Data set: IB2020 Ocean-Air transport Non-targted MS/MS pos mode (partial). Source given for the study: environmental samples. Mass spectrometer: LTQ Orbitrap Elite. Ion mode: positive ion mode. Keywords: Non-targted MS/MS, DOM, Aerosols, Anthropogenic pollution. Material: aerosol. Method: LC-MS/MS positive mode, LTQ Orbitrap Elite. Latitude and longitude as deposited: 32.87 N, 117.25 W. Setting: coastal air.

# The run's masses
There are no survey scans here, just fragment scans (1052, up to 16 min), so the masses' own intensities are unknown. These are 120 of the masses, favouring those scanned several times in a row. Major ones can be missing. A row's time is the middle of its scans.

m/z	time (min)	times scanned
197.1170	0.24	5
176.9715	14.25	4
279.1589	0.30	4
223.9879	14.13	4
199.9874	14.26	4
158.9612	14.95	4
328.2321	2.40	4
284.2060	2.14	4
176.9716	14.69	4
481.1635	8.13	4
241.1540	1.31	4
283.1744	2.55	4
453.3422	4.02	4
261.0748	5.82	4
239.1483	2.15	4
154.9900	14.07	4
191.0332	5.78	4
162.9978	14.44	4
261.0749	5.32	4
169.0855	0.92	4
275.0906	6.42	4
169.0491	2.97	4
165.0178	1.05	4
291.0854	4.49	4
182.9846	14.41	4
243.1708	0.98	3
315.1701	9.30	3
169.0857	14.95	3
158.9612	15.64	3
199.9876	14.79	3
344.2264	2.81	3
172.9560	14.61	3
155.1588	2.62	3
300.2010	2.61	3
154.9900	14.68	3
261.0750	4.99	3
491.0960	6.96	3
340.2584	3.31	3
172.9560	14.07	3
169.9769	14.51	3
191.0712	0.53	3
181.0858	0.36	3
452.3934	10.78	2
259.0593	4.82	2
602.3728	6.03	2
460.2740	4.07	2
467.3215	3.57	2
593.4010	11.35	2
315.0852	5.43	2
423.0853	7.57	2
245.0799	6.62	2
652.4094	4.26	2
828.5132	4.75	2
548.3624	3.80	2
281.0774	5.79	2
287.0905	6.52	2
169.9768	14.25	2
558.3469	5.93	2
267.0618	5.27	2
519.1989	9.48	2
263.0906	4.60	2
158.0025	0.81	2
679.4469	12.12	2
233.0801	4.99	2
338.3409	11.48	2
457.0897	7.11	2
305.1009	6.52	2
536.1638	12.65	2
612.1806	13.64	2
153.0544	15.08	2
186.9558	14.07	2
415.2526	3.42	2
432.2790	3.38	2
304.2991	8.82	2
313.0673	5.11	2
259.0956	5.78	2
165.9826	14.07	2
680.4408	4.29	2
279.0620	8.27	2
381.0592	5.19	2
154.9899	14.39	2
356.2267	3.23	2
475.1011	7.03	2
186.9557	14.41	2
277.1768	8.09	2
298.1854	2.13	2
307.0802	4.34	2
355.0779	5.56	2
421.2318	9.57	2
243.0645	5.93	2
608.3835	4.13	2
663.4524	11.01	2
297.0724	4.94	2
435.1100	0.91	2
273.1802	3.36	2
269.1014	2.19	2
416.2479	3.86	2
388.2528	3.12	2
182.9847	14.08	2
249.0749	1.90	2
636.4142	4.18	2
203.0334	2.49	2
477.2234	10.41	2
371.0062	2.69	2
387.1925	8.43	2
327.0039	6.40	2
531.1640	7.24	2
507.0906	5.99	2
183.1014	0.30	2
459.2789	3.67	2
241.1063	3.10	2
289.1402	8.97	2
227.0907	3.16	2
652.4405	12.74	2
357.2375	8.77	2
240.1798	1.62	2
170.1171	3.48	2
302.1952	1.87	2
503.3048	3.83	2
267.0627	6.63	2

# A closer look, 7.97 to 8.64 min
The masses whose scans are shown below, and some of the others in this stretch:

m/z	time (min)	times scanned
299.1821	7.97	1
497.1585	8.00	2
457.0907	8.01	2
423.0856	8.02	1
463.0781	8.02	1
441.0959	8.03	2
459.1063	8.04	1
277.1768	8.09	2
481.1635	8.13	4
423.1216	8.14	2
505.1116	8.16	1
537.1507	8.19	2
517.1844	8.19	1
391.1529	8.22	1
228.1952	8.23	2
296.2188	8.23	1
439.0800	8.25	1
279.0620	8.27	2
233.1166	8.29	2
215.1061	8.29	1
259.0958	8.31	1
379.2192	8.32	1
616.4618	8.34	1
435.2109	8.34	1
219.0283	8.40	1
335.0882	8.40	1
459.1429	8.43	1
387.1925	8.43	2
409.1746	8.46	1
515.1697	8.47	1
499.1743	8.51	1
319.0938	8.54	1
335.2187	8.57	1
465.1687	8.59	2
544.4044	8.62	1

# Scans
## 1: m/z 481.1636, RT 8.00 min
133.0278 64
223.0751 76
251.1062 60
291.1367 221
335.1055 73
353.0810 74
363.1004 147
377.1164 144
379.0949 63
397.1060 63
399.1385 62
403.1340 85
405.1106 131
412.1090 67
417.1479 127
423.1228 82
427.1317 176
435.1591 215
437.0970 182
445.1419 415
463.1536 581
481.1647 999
Precursor loses H2O to 463.1536, 2 H2O to 445.1419, 3 H2O to 427.1317, CH2O2 + H2O to 417.1479. Likely formula C30H24O6 ([M+H]+, ion C30H25O6+).

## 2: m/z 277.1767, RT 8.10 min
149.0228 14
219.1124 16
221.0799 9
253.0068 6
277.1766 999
Composition C15H26NaO3+; not identified further. This ion alone may not settle the call.

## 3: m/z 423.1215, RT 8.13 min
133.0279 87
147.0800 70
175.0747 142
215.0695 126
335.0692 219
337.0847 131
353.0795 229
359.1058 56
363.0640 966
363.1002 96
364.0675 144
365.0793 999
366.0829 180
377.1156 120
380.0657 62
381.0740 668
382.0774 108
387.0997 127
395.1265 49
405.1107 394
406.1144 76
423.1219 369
Peaks explained: 381.0740 C24H13O5+, 365.0793 C24H13O4+. Composition C27H19O5+; not identified further.

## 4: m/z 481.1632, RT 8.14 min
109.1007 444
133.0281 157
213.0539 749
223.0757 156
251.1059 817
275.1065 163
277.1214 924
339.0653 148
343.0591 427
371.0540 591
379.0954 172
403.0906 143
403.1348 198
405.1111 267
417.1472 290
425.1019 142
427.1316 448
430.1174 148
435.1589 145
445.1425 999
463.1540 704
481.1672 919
Precursor loses 2 H2O to 445.1425, 3 H2O to 427.1316, CH2O2 + H2O to 417.1472. By mass alone: 109.1007 C8H13+. No formula scored well. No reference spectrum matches.

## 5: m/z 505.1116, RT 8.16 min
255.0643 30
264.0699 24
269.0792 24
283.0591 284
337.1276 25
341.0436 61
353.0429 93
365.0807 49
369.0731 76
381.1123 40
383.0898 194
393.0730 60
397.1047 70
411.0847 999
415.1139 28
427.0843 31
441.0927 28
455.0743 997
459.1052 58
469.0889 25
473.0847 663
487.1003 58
Likely formula C27H20O10 ([M+H]+, ion C27H21O10+).

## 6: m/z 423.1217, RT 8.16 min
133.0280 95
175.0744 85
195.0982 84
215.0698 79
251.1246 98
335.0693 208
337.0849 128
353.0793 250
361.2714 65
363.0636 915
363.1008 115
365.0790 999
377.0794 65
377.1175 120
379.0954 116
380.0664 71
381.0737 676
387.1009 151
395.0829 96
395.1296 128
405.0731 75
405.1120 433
Composition C27H19O5+; not identified further.

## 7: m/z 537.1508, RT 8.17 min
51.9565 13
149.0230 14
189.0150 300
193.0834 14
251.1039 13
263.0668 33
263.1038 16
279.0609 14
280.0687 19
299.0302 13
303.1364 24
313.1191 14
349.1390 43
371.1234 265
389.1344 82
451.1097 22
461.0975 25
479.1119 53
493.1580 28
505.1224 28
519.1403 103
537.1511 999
Precursor loses H2O to 519.1403. Formula candidates: C30H26NaO8+, score 0.66. The first would be C30H26O8 as [M+Na]+. Under C30H26NaO8+: assigned ions: 519.1403 C30H24NaO7+, 389.1344 C22H22NaO5+, 371.1234 C22H20NaO4+, 189.0150 C8H6NaO4+. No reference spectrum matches.

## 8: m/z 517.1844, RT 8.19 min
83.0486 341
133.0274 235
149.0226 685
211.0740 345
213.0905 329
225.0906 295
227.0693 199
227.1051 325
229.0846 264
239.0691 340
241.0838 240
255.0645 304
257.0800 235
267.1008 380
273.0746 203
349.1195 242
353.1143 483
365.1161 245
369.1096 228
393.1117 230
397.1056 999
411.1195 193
Likely formula C30H28O8 ([M+H]+, ion C30H29O8+).

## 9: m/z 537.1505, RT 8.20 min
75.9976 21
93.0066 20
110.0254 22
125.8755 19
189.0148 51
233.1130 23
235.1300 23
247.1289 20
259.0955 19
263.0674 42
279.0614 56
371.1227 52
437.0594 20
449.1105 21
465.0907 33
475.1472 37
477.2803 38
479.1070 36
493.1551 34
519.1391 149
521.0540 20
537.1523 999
Precursor loses H2O to 519.1391. Assigned ions: 519.1391 C30H24NaO7+, 279.0614 C15H12NaO4+. Best ion formula, uncertain: C30H26NaO8+.
Chance of each structure for C30H26O8 [M+Na]+: Peroxisomicine a1, CC1(O)CC(=O)c2c(cc3ccc(-c4c5c(c(O)c6c(O)cccc46)C(=O)CC(C)(O)C5)c(O)c3c2O)C1 (0.19) | not listed (0.81)

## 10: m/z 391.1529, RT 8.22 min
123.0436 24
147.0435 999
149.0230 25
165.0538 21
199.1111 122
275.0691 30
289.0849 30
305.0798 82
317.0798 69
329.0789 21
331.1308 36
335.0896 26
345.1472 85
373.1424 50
Fragment formulas: 199.1111 C14H15O+, 147.0435 C9H7O2+. Composition C24H23O5+; not identified further.

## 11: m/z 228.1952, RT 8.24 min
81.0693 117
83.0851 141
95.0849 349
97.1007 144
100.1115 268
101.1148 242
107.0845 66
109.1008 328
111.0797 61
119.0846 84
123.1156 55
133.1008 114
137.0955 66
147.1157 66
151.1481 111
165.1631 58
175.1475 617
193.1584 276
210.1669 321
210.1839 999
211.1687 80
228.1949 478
Fragments: 210.1839 C13H24NO+, 175.1475 C13H19+, 109.1008 C8H13+, 95.0849 C7H11+. Likely formula C13H25NO2 ([M+H]+, ion C13H26NO2+).
Chance of each structure for C13H25NO2 [M+H]+: 13-aminotridec-8-enoic acid, NCCCCC=CCCCCCCC(=O)O (0.35) | not listed (0.65)

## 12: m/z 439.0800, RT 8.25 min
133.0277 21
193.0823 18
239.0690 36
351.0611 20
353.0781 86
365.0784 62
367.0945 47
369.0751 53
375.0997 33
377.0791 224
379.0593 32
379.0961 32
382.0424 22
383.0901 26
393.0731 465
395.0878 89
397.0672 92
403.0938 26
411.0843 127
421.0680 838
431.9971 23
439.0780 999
Composition C26H15O7+; not identified further.

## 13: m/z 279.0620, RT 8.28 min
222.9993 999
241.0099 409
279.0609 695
Precursor loses C4H8 to 222.9993. Best ion formula, uncertain: C15H12NaO4+.

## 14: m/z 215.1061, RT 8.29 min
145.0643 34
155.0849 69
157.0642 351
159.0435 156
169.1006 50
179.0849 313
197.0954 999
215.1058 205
Composition C14H15O2+; not identified further.

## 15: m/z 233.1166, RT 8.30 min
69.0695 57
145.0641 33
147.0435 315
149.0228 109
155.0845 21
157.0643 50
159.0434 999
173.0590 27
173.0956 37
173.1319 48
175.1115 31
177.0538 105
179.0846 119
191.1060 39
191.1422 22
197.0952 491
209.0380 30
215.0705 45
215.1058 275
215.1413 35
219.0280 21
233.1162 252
Composition C14H17O3+; not identified further.

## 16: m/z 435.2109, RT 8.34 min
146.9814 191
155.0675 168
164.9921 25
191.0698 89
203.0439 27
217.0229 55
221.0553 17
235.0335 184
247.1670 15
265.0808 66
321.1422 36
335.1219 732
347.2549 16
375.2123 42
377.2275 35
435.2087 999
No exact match. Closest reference: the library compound, CCCCOCCOP(=O)(OCCOCCCC)OCCOCCC(C)O ([M+Na]+ 437.2275), shifted by -2.0157 (-H2). Ion C18H37NaO8P+, neutral C18H37O8P. Probably two fewer hydrogens (one more ring or double bond); the site is not known. The scaffold is a hypothesis.

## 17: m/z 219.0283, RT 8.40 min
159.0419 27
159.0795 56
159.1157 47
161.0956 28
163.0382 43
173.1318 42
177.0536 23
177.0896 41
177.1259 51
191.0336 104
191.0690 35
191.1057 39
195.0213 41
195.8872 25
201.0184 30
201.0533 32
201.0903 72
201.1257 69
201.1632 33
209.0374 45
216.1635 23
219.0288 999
Precursor loses H2O to 201.0184, CO to 191.0336. No formula scored well. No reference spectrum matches.

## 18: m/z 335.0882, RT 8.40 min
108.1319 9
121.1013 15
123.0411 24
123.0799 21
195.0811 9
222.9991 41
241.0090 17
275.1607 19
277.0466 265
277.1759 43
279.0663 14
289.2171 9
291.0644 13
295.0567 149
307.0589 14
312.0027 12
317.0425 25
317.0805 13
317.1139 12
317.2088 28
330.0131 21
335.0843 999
By mass alone: 123.0799 C8H11O+. Formula candidates: C13H20O8P+, score 0.66; C18H16NaO5+, score 0.30. The first would be C13H19O8P as [M+H]+. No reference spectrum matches.

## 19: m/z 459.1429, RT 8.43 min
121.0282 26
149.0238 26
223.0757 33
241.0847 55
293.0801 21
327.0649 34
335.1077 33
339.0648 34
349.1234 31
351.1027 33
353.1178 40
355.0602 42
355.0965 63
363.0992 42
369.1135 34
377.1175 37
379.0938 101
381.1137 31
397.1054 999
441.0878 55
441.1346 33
Best ion formula, uncertain: C27H23O7+.
Chance of each structure for C27H22O7 [M+H]+: Cc1c2c(c3oc(=O)cc(-c4ccccc4)c3c1O)C(=O)C(O)(Cc1ccccc1)OCCO2 (0.14) | not listed (0.86)

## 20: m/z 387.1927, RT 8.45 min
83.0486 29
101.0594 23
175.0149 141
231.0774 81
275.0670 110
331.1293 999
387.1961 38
Precursor loses C4H8 to 331.1293. Formula candidates: C19H32O6P+, score 0.14. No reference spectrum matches.

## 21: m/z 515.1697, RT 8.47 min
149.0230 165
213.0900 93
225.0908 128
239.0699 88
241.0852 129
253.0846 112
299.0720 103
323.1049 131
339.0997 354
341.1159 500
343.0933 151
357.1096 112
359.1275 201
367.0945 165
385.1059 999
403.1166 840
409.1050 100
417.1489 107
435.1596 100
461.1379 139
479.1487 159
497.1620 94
Precursor loses 2 H2O to 479.1487, 3 H2O to 461.1379. Formula candidates: C31H23N4O4+, score 0.33. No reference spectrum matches.

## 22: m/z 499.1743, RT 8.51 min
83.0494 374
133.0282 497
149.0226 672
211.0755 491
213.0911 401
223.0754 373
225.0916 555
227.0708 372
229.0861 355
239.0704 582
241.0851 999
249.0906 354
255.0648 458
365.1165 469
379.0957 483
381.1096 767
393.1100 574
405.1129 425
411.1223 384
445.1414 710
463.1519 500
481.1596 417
Precursor loses 2 H2O to 463.1519, 3 H2O to 445.1414. Best ion formula, uncertain: C30H27O7+.

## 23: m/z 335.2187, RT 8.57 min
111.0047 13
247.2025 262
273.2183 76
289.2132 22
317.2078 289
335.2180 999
Assigned ions: 317.2078 C18H30NaO3+, 289.2132 C17H30NaO2+, 273.2183 C17H30NaO+, 247.2025 C15H28NaO+, 111.0047 C3H4NaO3+. Likely formula C18H32O4 ([M+Na]+, ion C18H32NaO4+).

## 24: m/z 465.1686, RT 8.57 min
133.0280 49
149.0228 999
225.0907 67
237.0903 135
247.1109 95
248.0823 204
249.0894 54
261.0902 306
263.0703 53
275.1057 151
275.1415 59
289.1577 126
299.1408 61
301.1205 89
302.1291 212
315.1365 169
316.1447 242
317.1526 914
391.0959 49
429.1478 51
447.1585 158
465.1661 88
Reads as calcium adduct ion (CaC18H35NO8S+).

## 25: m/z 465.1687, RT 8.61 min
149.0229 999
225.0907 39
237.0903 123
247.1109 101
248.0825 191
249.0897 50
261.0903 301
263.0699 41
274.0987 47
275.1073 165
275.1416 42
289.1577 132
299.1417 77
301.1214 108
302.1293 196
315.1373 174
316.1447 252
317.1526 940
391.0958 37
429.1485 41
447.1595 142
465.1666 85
Reads as calcium adduct ion (CaC18H35NO8S+).

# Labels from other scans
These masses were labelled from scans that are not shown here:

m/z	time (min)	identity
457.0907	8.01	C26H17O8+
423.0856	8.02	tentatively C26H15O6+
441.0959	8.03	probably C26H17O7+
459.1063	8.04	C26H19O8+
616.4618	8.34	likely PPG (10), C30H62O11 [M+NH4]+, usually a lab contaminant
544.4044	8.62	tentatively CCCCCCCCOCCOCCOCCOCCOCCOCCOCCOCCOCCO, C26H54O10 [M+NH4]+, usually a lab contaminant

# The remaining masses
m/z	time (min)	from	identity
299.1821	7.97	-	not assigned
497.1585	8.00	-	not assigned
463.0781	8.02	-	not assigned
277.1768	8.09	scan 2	probably C15H26NaO3+
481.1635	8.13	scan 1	probably C30H24O6 [M+H]+
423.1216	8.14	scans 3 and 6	C27H19O5+
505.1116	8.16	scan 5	probably C27H20O10 [M+H]+
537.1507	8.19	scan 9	tentatively C30H26NaO8+
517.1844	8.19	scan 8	probably C30H28O8 [M+H]+
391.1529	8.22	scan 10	C24H23O5+
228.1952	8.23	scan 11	probably C13H25NO2 [M+H]+
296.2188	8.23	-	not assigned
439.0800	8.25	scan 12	C26H15O7+
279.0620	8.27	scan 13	tentatively C15H12NaO4+
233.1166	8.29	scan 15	C14H17O3+
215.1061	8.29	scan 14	C14H15O2+
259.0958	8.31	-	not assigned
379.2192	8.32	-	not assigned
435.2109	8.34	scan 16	probably C18H37O8P [M+Na]+
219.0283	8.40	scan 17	not assigned
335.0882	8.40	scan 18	not assigned
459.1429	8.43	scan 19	tentatively C27H23O7+
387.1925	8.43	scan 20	not assigned
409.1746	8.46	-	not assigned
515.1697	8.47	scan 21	not assigned
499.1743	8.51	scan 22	tentatively C30H27O7+
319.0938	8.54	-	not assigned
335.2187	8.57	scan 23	probably C18H32O4 [M+Na]+
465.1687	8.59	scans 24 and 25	probably a calcium adduct ion